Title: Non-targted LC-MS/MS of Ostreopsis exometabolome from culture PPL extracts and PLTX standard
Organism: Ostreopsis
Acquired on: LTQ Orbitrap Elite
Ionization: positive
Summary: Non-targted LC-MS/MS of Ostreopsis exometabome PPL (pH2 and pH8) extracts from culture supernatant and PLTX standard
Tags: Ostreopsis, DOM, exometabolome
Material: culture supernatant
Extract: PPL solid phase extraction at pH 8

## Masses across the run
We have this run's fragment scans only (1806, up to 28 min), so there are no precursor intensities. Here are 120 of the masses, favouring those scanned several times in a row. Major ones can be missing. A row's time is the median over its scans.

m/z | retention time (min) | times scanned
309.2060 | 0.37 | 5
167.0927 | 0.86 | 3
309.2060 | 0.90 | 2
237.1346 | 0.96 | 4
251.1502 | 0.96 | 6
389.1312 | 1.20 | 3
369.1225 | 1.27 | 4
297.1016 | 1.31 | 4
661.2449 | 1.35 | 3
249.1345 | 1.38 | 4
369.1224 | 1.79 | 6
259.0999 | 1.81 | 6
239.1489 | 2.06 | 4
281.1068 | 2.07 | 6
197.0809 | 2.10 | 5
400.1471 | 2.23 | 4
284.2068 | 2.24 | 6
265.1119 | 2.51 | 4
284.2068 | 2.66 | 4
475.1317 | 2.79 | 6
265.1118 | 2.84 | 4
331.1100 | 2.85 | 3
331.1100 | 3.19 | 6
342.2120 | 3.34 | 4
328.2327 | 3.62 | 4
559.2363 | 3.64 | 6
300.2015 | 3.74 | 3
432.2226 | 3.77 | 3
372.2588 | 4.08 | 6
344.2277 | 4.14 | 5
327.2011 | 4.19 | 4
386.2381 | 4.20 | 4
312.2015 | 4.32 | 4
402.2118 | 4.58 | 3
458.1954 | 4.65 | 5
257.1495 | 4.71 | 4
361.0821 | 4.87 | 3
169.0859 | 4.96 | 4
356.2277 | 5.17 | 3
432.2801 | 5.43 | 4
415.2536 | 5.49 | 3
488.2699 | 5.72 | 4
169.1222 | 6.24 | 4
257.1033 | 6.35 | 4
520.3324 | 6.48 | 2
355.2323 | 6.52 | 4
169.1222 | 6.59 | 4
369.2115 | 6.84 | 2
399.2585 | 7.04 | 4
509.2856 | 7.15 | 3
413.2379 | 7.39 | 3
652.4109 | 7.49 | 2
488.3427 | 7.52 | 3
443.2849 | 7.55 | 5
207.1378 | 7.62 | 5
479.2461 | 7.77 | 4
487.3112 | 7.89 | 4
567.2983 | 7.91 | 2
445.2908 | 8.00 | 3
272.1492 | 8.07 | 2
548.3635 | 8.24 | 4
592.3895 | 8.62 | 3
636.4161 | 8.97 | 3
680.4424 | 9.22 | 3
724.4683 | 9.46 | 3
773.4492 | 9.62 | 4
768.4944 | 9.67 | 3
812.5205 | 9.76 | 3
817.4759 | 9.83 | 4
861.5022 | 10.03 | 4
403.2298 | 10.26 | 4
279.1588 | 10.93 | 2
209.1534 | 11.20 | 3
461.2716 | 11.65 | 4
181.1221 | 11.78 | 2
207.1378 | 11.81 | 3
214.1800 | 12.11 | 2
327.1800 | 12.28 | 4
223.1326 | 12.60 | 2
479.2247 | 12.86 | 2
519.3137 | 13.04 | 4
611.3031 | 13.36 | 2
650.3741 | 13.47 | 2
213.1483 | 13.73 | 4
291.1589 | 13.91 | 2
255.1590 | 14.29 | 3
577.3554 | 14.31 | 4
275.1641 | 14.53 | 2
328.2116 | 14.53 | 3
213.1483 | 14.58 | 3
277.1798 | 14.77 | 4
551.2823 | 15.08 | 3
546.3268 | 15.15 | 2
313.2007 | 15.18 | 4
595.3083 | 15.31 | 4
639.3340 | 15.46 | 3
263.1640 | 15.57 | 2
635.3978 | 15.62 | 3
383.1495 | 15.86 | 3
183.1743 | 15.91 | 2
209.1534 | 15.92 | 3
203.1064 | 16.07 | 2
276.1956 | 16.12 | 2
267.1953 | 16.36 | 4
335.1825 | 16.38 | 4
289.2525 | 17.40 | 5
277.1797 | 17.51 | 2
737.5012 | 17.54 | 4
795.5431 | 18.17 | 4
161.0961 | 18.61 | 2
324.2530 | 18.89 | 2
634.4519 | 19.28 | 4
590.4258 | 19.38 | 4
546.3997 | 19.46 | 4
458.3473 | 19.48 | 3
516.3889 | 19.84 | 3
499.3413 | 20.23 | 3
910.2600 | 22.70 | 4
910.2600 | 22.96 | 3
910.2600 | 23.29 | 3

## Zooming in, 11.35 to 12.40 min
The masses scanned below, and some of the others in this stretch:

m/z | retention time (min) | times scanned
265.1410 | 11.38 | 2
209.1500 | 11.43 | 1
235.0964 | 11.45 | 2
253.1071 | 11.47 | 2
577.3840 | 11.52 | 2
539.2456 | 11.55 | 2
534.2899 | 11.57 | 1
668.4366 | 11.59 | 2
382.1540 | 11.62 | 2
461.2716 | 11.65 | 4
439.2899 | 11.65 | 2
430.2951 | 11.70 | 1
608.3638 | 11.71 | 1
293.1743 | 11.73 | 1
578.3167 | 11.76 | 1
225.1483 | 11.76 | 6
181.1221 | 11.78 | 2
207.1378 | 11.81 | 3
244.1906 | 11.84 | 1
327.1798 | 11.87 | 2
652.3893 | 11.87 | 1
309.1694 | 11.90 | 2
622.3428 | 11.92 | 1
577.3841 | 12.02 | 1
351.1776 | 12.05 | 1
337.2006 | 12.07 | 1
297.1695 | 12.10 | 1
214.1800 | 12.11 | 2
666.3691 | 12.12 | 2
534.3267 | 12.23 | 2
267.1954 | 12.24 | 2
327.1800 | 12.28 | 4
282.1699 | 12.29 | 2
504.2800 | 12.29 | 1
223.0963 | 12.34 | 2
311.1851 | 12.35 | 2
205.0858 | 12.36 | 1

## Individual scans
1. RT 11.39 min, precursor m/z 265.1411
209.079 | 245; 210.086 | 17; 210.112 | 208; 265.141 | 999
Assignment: Ion C13H22NaO4+, likely [M+Na]+ of C13H22O4; structure open. (p = 0.80).
Fragment ions: 265.141 = C13H22NaO4+ precursor; 209.079 = C9H14NaO4+ loss of C4H8

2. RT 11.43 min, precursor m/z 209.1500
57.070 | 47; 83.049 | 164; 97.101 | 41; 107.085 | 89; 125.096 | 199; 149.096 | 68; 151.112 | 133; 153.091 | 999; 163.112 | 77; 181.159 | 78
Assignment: Not annotated.

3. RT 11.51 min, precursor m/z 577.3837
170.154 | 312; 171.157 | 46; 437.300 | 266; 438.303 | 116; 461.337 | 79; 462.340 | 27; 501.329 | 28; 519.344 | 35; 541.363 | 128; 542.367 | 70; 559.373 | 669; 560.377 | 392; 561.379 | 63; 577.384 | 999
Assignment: Tentative composition C32H53N2O7+. (p = 0.66).
Fragment ions: 577.384 = C32H53N2O7+ precursor; 559.373 = C32H51N2O6+ loss of H2O; 541.363 = C32H49N2O5+ loss of 2 H2O; 519.344 = C29H47N2O6+ loss of C3H6O; 461.337 = C27H45N2O4+; 437.300 = C24H41N2O5+; 170.154 = C10H20NO+

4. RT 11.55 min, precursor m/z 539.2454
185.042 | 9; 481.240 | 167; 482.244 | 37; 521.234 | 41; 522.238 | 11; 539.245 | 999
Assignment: Ion C25H40NaO11+, likely [M+Na]+ of C25H40O11; structure open. (p = 0.84).
Fragment ions: 539.245 = C25H40NaO11+ precursor; 521.234 = C25H38NaO10+ loss of H2O; 481.240 = C23H38NaO9+ loss of C2H2O2; 185.042 = C6H10NaO5+

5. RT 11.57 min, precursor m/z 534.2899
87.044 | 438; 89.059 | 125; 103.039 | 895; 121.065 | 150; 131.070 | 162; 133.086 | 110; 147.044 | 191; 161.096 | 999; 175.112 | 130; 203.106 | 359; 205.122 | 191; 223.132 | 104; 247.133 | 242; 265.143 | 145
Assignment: Elutes with scan 4, and together they fit one molecule, C25H40O11, as [M+Na]+ there and [M+NH4]+ here. So this ion is probably C25H44NO11+.
Fragment ions: 265.143 = C15H21O4+; 247.133 = C15H19O3+; 223.132 = C13H19O3+; 205.122 = C13H17O2+; 203.106 = C13H15O2+; 175.112 = C12H15O+; 161.096 = C11H13O+; 147.044 = C9H7O2+; 133.086 = C6H13O3+; 131.070 = C6H11O3+; 121.065 = C8H9O+; 103.039 = C4H7O3+; 89.059 = C4H9O2+; 87.044 = C4H7O2+

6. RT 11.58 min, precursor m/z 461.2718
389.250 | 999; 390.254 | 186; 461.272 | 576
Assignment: Ion C21H42NaO9+, likely [M+Na]+ of C21H42O9; structure open. (p = 0.78).
Fragment ions: 461.272 = C21H42NaO9+ precursor; 389.250 = C18H38NaO7+ loss of C3H4O2
Chance of each structure for C21H42O9 [M+Na]+: CC(O)COC(C)COC(C)COC(C)COC(C)COC(C)COCCC(=O)O (0.24); CC(O)COC(C)COC(C)COC(C)COC(C)COC(C)COC(C)C(=O)O (in silico) (0.11); other (0.65)

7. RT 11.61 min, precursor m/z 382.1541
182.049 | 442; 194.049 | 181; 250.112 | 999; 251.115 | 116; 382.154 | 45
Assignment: [M+H]+ of C16H23N5O4S, probably CSc1nc(NCC=C(C)C)c2ncn(C3OC(CO)C(O)C3O)c2n1. (p = 0.75). Likely class: Purine nucleosides.
Fragment ions: 382.154 = C16H24N5O4S+ precursor; 250.112 = C11H16N5S+ from *n1cnc2c(NCC=C(C)C)nc(SC)nc21; 194.049 = C7H8N5S+; 182.049 = C6H8N5S+
Chance of each structure for C16H23N5O4S [M+H]+: CSc1nc(NCC=C(C)C)c2ncn(C3OC(CO)C(O)C3O)c2n1 (0.75); other (0.25)

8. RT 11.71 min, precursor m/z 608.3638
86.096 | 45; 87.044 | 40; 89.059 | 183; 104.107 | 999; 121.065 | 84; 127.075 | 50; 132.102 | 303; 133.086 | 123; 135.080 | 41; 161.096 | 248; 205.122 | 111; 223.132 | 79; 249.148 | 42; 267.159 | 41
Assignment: Formula candidates: C29H54NO12+, score 0.65. Under C29H54NO12+: assigned ions: 267.159 C15H23O4+, 249.148 C15H21O3+, 223.132 C13H19O3+, 205.122 C13H17O2+, 161.096 C11H13O+, 135.080 C9H11O+, 133.086 C6H13O3+, 127.075 C7H11O2+, 121.065 C8H9O+, 89.059 C4H9O2+, 87.044 C4H7O2+.

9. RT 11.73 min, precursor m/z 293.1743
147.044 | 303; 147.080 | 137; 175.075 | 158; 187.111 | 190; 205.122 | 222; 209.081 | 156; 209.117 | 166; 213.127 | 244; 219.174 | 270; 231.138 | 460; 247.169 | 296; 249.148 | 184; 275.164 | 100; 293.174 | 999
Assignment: Ion formula C17H25O4+; adduct and structure open. (p = 1.00).
Fragment ions: 293.174 = C17H25O4+ precursor; 275.164 = C17H23O3+ loss of H2O; 249.148 = C15H21O3+ loss of C2H4O; 247.169 = C16H23O2+ loss of CH2O2; 231.138 = C15H19O2+ loss of C2H6O2; 219.174 = C15H23O+ loss of C2H2O3; 213.127 = C15H17O+; 209.117 = C12H17O3+ loss of C5H8O; 209.081 = C11H13O4+ loss of C6H12; 205.122 = C13H17O2+ loss of C4H8O2; 187.111 = C13H15O+; 175.075 = C11H11O2+; 147.080 = C10H11O+; 147.044 = C9H7O2+

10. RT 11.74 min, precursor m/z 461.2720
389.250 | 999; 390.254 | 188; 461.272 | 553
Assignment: Ion C21H42NaO9+, likely [M+Na]+ of C21H42O9; structure open. (p = 0.78).
Fragment ions: 461.272 = C21H42NaO9+ precursor; 389.250 = C18H38NaO7+ loss of C3H4O2
Chance of each structure for C21H42O9 [M+Na]+: CC(O)COC(C)COC(C)COC(C)COC(C)COC(C)COCCC(=O)O (0.24); CC(O)COC(C)COC(C)COC(C)COC(C)COC(C)COC(C)C(=O)O (in silico) (0.11); other (0.65)

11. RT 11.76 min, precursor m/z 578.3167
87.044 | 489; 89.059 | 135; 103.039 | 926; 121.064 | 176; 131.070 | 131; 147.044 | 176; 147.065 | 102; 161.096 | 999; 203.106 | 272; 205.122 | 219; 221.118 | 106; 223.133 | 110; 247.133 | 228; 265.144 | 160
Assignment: Ion C27H48NO12+, likely [M+NH4]+ of C27H44O12; structure open. (p = 0.95).
Fragment ions: 247.133 = C15H19O3+; 223.133 = C13H19O3+; 221.118 = C13H17O3+; 205.122 = C13H17O2+; 203.106 = C13H15O2+; 161.096 = C11H13O+; 147.065 = C6H11O4+; 147.044 = C9H7O2+; 131.070 = C6H11O3+; 121.064 = C8H9O+; 103.039 = C4H7O3+; 89.059 = C4H9O2+; 87.044 = C4H7O2+

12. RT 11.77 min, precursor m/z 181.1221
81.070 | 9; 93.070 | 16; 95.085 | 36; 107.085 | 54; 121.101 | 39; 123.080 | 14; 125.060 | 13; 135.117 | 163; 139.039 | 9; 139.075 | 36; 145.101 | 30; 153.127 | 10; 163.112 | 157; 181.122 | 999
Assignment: [M+H]+ of Dihydroactinidiolide (C11H16O2); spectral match. CC1(C)CCCC2(C)OC(=O)C=C12. Compound class: Organoheterocyclic compounds / Benzofurans.
Fragment ions: 181.122 = C11H17O2+ precursor; 163.112 = C11H15O+ loss of H2O; 153.127 = C10H17O+ loss of CO; 145.101 = C11H13+ loss of 2 H2O; 139.075 = C8H11O2+ loss of C3H6; 135.117 = C10H15+ loss of CH2O2; 125.060 = C7H9O2+ loss of C4H8; 123.080 = C8H11O+ loss of C3H6O; 121.101 = C9H13+ loss of C2H4O2; 107.085 = C8H11+ loss of C3H6O2; 95.085 = C7H11+ loss of C4H6O2; 93.070 = C7H9+ loss of C4H8O2; 81.070 = C6H9+

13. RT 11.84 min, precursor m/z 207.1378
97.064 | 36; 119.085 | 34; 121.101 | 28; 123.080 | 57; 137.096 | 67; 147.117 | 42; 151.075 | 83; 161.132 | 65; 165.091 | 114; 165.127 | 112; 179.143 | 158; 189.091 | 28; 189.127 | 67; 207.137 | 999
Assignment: Ion formula C13H19O2+; adduct and structure open. (p = 0.99).
Fragment ions: 207.137 = C13H19O2+ precursor; 189.127 = C13H17O+ loss of H2O; 179.143 = C12H19O+ loss of CO; 165.127 = C11H17O+ loss of C2H2O; 165.091 = C10H13O2+ loss of C3H6; 161.132 = C12H17+ loss of CH2O2; 151.075 = C9H11O2+ loss of C4H8; 147.117 = C11H15+ loss of C2H4O2; 137.096 = C9H13O+ loss of C4H6O; 123.080 = C8H11O+ loss of C5H8O; 121.101 = C9H13+ loss of C4H6O2; 119.085 = C9H11+ loss of C4H8O2; 97.064 = C6H9O+

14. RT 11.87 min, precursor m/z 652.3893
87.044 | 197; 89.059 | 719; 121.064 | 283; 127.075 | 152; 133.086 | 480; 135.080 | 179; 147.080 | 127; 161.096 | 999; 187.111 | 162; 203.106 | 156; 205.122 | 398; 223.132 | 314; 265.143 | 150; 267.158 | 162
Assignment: Formula candidates: C31H58NO13+, score 0.72. If right, neutral C31H54O13, [M+NH4]+. Under C31H58NO13+: fragments: 267.158 C15H23O4+, 265.143 C15H21O4+, 223.132 C13H19O3+, 205.122 C13H17O2+, 203.106 C13H15O2+, 187.111 C13H15O+, 161.096 C11H13O+, 147.080 C10H11O+, 135.080 C9H11O+, 133.086 C6H13O3+, 127.075 C7H11O2+, 121.064 C8H9O+, 89.059 C4H9O2+, 87.044 C4H7O2+.

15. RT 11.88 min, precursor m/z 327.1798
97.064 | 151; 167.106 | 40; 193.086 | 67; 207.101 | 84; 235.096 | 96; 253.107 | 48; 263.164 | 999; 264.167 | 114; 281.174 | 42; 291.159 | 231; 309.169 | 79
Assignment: Ion formula C17H27O6+; adduct and structure open. (p = 0.99).
Fragment ions: 309.169 = C17H25O5+ loss of H2O; 291.159 = C17H23O4+ loss of 2 H2O; 281.174 = C16H25O4+ loss of CH2O2; 263.164 = C16H23O3+ loss of CH2O2 + H2O; 253.107 = C13H17O5+ loss of C4H10O; 207.101 = C12H15O3+; 193.086 = C11H13O3+; 167.106 = C10H15O2+; 97.064 = C6H9O+

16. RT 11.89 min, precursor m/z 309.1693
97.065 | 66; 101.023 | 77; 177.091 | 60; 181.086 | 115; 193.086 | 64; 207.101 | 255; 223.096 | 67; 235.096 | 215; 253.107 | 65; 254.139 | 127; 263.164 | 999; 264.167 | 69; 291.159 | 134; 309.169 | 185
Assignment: Ion formula C17H25O5+; adduct and structure open. (p = 0.99).
Fragment ions: 309.169 = C17H25O5+ precursor; 291.159 = C17H23O4+ loss of H2O; 263.164 = C16H23O3+ loss of CH2O2; 253.107 = C13H17O5+ loss of C4H8; 235.096 = C13H15O4+ loss of C4H10O; 223.096 = C12H15O4+ loss of C5H10O; 207.101 = C12H15O3+; 193.086 = C11H13O3+; 181.086 = C10H13O3+; 177.091 = C11H13O2+; 101.023 = C4H5O3+; 97.065 = C6H9O+

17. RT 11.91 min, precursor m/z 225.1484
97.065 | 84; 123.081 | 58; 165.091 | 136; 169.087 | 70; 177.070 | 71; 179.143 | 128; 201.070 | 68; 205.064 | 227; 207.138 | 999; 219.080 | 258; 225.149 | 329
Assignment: Ion C13H21O3+, likely [M+H]+ of C13H20O3; structure open. (p = 0.73).
Fragment ions: 225.149 = C13H21O3+ precursor; 207.138 = C13H19O2+ loss of H2O; 179.143 = C12H19O+ loss of CH2O2; 165.091 = C10H13O2+ loss of C3H8O; 123.081 = C8H11O+; 97.065 = C6H9O+

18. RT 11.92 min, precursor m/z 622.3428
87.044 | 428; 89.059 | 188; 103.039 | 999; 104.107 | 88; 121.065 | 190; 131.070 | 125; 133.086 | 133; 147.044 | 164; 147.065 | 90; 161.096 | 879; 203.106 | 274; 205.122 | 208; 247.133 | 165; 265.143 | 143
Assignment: Ion C29H52NO13+, likely [M+NH4]+ of C29H48O13; structure open. (p = 0.97).
Fragment ions: 265.143 = C15H21O4+; 247.133 = C15H19O3+; 205.122 = C13H17O2+; 203.106 = C13H15O2+; 161.096 = C11H13O+; 147.065 = C6H11O4+; 147.044 = C9H7O2+; 133.086 = C6H13O3+; 131.070 = C6H11O3+; 121.065 = C8H9O+; 103.039 = C4H7O3+; 89.059 = C4H9O2+; 87.044 = C4H7O2+

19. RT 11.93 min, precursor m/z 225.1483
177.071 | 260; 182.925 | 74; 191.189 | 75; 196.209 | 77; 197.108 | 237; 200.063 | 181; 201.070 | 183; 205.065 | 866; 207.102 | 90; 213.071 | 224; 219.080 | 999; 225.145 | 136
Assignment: Ion formula C13H21O3+; adduct and structure open. A better scan would help confirm this.

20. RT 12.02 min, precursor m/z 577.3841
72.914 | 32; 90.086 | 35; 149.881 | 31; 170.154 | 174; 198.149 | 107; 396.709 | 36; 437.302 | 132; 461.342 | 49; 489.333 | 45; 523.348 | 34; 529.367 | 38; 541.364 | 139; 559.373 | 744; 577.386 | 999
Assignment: Tentative composition C32H53N2O7+. (p = 0.66).
Fragment ions: 577.386 = C32H53N2O7+ precursor; 559.373 = C32H51N2O6+ loss of H2O; 541.364 = C32H49N2O5+ loss of 2 H2O; 489.333 = C28H45N2O5+ loss of C4H8O2; 437.302 = C24H41N2O5+; 198.149 = C11H20NO2+; 170.154 = C10H20NO+

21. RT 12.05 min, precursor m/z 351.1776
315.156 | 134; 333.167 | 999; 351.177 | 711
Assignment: Tentative composition C17H28NaO6+. (p = 0.81).
Fragment ions: 351.177 = C17H28NaO6+ precursor; 333.167 = C17H26NaO5+ loss of H2O

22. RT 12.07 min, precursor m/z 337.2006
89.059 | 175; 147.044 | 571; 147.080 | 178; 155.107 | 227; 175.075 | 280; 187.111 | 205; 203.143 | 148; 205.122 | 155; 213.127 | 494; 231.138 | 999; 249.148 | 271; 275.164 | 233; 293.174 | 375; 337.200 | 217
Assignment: Tentative composition C19H29O5+. (p = 0.78).
Fragment ions: 337.200 = C19H29O5+ precursor; 293.174 = C17H25O4+ loss of C2H4O; 275.164 = C17H23O3+ loss of C2H6O2; 249.148 = C15H21O3+ loss of C4H8O2; 231.138 = C15H19O2+; 205.122 = C13H17O2+; 203.143 = C14H19O+; 187.111 = C13H15O+; 175.075 = C11H11O2+; 155.107 = C9H15O2+; 147.080 = C10H11O+; 147.044 = C9H7O2+

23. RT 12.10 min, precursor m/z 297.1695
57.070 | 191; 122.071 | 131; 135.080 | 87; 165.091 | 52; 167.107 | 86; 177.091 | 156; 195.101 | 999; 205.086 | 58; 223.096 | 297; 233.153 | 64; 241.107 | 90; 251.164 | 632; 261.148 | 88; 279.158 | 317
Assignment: Ion formula C16H25O5+; adduct and structure open. (p = 0.94).
Fragment ions: 279.158 = C16H23O4+ loss of H2O; 261.148 = C16H21O3+ loss of 2 H2O; 251.164 = C15H23O3+ loss of CH2O2; 241.107 = C12H17O5+ loss of C4H8; 233.153 = C15H21O2+ loss of CH2O2 + H2O; 223.096 = C12H15O4+ loss of C4H10O; 195.101 = C11H15O3+; 177.091 = C11H13O2+; 167.107 = C10H15O2+; 165.091 = C10H13O2+; 135.080 = C9H11O+; 57.070 = C4H9+

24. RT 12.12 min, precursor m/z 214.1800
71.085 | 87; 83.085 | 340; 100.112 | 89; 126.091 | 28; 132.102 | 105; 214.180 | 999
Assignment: Ion formula C12H24NO2+; adduct and structure open. (p = 1.00).
Fragment ions: 214.180 = C12H24NO2+ precursor; 132.102 = C6H14NO2+ loss of C6H10; 126.091 = C7H12NO+ loss of C5H12O; 100.112 = C6H14N+; 83.085 = C6H11+; 71.085 = C5H11+

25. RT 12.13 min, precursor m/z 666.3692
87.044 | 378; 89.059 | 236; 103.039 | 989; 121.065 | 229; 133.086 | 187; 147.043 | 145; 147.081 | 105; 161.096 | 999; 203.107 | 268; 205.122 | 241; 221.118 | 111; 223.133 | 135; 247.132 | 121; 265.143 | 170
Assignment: Ion C31H56NO14+, likely [M+NH4]+ of C31H52O14; structure open. (p = 0.99).
Fragment ions: 265.143 = C15H21O4+; 247.132 = C15H19O3+; 223.133 = C13H19O3+; 205.122 = C13H17O2+; 203.107 = C13H15O2+; 161.096 = C11H13O+; 147.081 = C10H11O+; 147.043 = C9H7O2+; 133.086 = C6H13O3+; 121.065 = C8H9O+; 103.039 = C4H7O3+; 89.059 = C4H9O2+; 87.044 = C4H7O2+

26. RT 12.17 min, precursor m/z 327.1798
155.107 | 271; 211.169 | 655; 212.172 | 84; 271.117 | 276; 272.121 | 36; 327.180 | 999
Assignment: Tentative composition C17H27O6+. This ion alone may not settle the call. (p = 0.52).
Fragment ions: 327.180 = C17H27O6+ precursor; 271.117 = C13H19O6+ loss of C4H8; 211.169 = C13H23O2+; 155.107 = C9H15O2+

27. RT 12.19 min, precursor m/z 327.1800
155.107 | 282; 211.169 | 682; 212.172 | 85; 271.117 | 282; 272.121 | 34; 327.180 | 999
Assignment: Ion C17H27O6+, likely [M+H]+ of C17H26O6; structure open. A better scan would help confirm this. (p = 0.79).
Fragment ions: 327.180 = C17H27O6+ precursor; 271.117 = C13H19O6+ loss of C4H8; 211.169 = C13H23O2+; 155.107 = C9H15O2+

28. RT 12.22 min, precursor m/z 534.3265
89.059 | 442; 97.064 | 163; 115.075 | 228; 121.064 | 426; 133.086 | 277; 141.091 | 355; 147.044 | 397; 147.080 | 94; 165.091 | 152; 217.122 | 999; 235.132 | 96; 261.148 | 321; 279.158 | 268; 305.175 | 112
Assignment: Ion C26H48NO10+, likely [M+NH4]+ of C26H44O10; structure open. (p = 0.98).
Fragment ions: 279.158 = C16H23O4+; 261.148 = C16H21O3+; 235.132 = C14H19O3+; 217.122 = C14H17O2+; 165.091 = C10H13O2+; 147.080 = C10H11O+; 147.044 = C9H7O2+; 141.091 = C8H13O2+; 133.086 = C6H13O3+; 121.064 = C8H9O+; 115.075 = C6H11O2+; 97.064 = C6H9O+; 89.059 = C4H9O2+

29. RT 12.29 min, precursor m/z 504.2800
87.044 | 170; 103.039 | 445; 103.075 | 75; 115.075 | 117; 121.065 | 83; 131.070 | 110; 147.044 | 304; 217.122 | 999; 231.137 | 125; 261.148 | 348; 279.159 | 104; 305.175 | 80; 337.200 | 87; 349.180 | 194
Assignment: Ion C24H42NO10+, likely [M+NH4]+ of C24H38O10; structure open. (p = 0.82).
Fragment ions: 337.200 = C19H29O5+; 279.159 = C16H23O4+; 261.148 = C16H21O3+; 231.137 = C15H19O2+; 217.122 = C14H17O2+; 147.044 = C9H7O2+; 131.070 = C6H11O3+; 121.065 = C8H9O+; 115.075 = C6H11O2+; 103.075 = C5H11O2+; 103.039 = C4H7O3+; 87.044 = C4H7O2+

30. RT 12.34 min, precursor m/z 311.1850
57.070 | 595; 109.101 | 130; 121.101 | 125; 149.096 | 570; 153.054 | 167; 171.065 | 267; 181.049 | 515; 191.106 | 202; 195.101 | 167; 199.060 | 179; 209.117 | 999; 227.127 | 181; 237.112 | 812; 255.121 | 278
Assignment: Tentative composition C17H27O5+. (p = 0.84).
Fragment ions: 255.121 = C13H19O5+ loss of C4H8; 237.112 = C13H17O4+ loss of C4H10O; 227.127 = C12H19O4+ loss of C5H8O; 209.117 = C12H17O3+; 199.060 = C9H11O5+; 195.101 = C11H15O3+; 191.106 = C12H15O2+; 181.049 = C9H9O4+; 171.065 = C8H11O4+; 153.054 = C8H9O3+; 149.096 = C10H13O+; 121.101 = C9H13+; 109.101 = C8H13+; 57.070 = C4H9+

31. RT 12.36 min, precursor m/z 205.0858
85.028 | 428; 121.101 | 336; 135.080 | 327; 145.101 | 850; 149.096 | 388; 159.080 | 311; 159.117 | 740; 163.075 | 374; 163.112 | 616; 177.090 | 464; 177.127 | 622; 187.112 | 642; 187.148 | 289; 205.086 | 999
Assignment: Ion formula C12H13O3+; adduct and structure open. (p = 0.95).
Fragment ions: 205.086 = C12H13O3+ precursor; 177.090 = C11H13O2+ loss of CO; 163.075 = C10H11O2+ loss of C2H2O; 159.080 = C11H11O+ loss of CH2O2; 149.096 = C10H13O+ loss of C2O2; 135.080 = C9H11O+ loss of C3H2O2; 121.101 = C9H13+ loss of C3O3; 85.028 = C4H5O2+

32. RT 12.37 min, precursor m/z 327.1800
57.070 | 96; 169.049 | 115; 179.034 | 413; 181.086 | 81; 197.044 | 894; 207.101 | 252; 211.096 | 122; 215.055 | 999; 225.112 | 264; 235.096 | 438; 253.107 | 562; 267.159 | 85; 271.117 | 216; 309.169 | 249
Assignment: Ion formula C17H27O6+; adduct and structure open. (p = 1.00).
Fragment ions: 309.169 = C17H25O5+ loss of H2O; 271.117 = C13H19O6+ loss of C4H8; 267.159 = C15H23O4+ loss of C2H4O2; 253.107 = C13H17O5+ loss of C4H10O; 225.112 = C12H17O4+; 215.055 = C9H11O6+; 211.096 = C11H15O4+; 207.101 = C12H15O3+; 197.044 = C9H9O5+; 181.086 = C10H13O3+; 179.034 = C9H7O4+; 169.049 = C8H9O4+; 57.070 = C4H9+

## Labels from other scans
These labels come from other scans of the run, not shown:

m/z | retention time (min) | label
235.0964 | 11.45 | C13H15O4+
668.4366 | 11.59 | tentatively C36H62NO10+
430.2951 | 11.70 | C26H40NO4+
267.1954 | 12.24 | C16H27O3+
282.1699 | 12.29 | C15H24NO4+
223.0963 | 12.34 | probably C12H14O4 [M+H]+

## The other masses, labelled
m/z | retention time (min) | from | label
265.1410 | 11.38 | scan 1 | probably C13H22O4 [M+Na]+
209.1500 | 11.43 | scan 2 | not assigned
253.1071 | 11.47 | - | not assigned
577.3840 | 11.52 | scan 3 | tentatively C32H53N2O7+
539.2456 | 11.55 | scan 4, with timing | probably [M+Na]+ of the molecule that gives 534.2899 (C25H40O11)
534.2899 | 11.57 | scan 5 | probably C25H40O11 [M+NH4]+
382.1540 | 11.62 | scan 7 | likely CSc1nc(NCC=C(C)C)c2ncn(C3OC(CO)C(O)C3O)c2n1, C16H23N5O4S [M+H]+
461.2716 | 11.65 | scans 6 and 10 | probably C21H42O9 [M+Na]+
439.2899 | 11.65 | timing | probably [M+H]+ of the molecule that gives 461.2716 (C21H42O9)
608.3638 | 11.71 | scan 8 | not assigned
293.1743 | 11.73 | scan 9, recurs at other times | C17H25O4+ (perhaps background, or a peak's tail)
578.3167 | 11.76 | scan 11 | probably C27H44O12 [M+NH4]+
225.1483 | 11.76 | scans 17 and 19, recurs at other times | probably C13H20O3 [M+H]+ (perhaps background, or a peak's tail)
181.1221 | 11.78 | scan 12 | putatively Dihydroactinidiolide, C11H16O2 [M+H]+
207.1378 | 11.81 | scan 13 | C13H19O2+
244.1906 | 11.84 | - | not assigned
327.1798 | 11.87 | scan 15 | C17H27O6+
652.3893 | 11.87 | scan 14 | not assigned
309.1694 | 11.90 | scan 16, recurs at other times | C17H25O5+ (perhaps background, or a peak's tail)
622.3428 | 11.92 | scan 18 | probably C29H48O13 [M+NH4]+
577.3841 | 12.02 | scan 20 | tentatively C32H53N2O7+
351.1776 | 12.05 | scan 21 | tentatively C17H28NaO6+
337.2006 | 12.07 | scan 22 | tentatively C19H29O5+
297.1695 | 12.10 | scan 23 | C16H25O5+
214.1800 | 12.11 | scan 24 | C12H24NO2+
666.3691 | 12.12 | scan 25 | probably C31H52O14 [M+NH4]+
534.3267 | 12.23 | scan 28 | probably C26H44O10 [M+NH4]+
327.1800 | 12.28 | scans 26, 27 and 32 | probably C17H26O6 [M+H]+
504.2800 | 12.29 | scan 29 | probably C24H38O10 [M+NH4]+, in a PEG-type series, so probably a contaminant
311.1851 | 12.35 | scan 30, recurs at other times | tentatively C17H27O5+ (perhaps background, or a peak's tail)
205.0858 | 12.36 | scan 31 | C12H13O3+

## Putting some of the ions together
- At 11.57 min, 2 masses probably come from one molecule, C25H40O11: 534.2899 [M+NH4]+ and 539.2456 [M+Na]+.
- At 11.65 min, 2 masses probably come from one molecule, C21H42O9: 461.2716 [M+Na]+ and 439.2899 [M+H]+.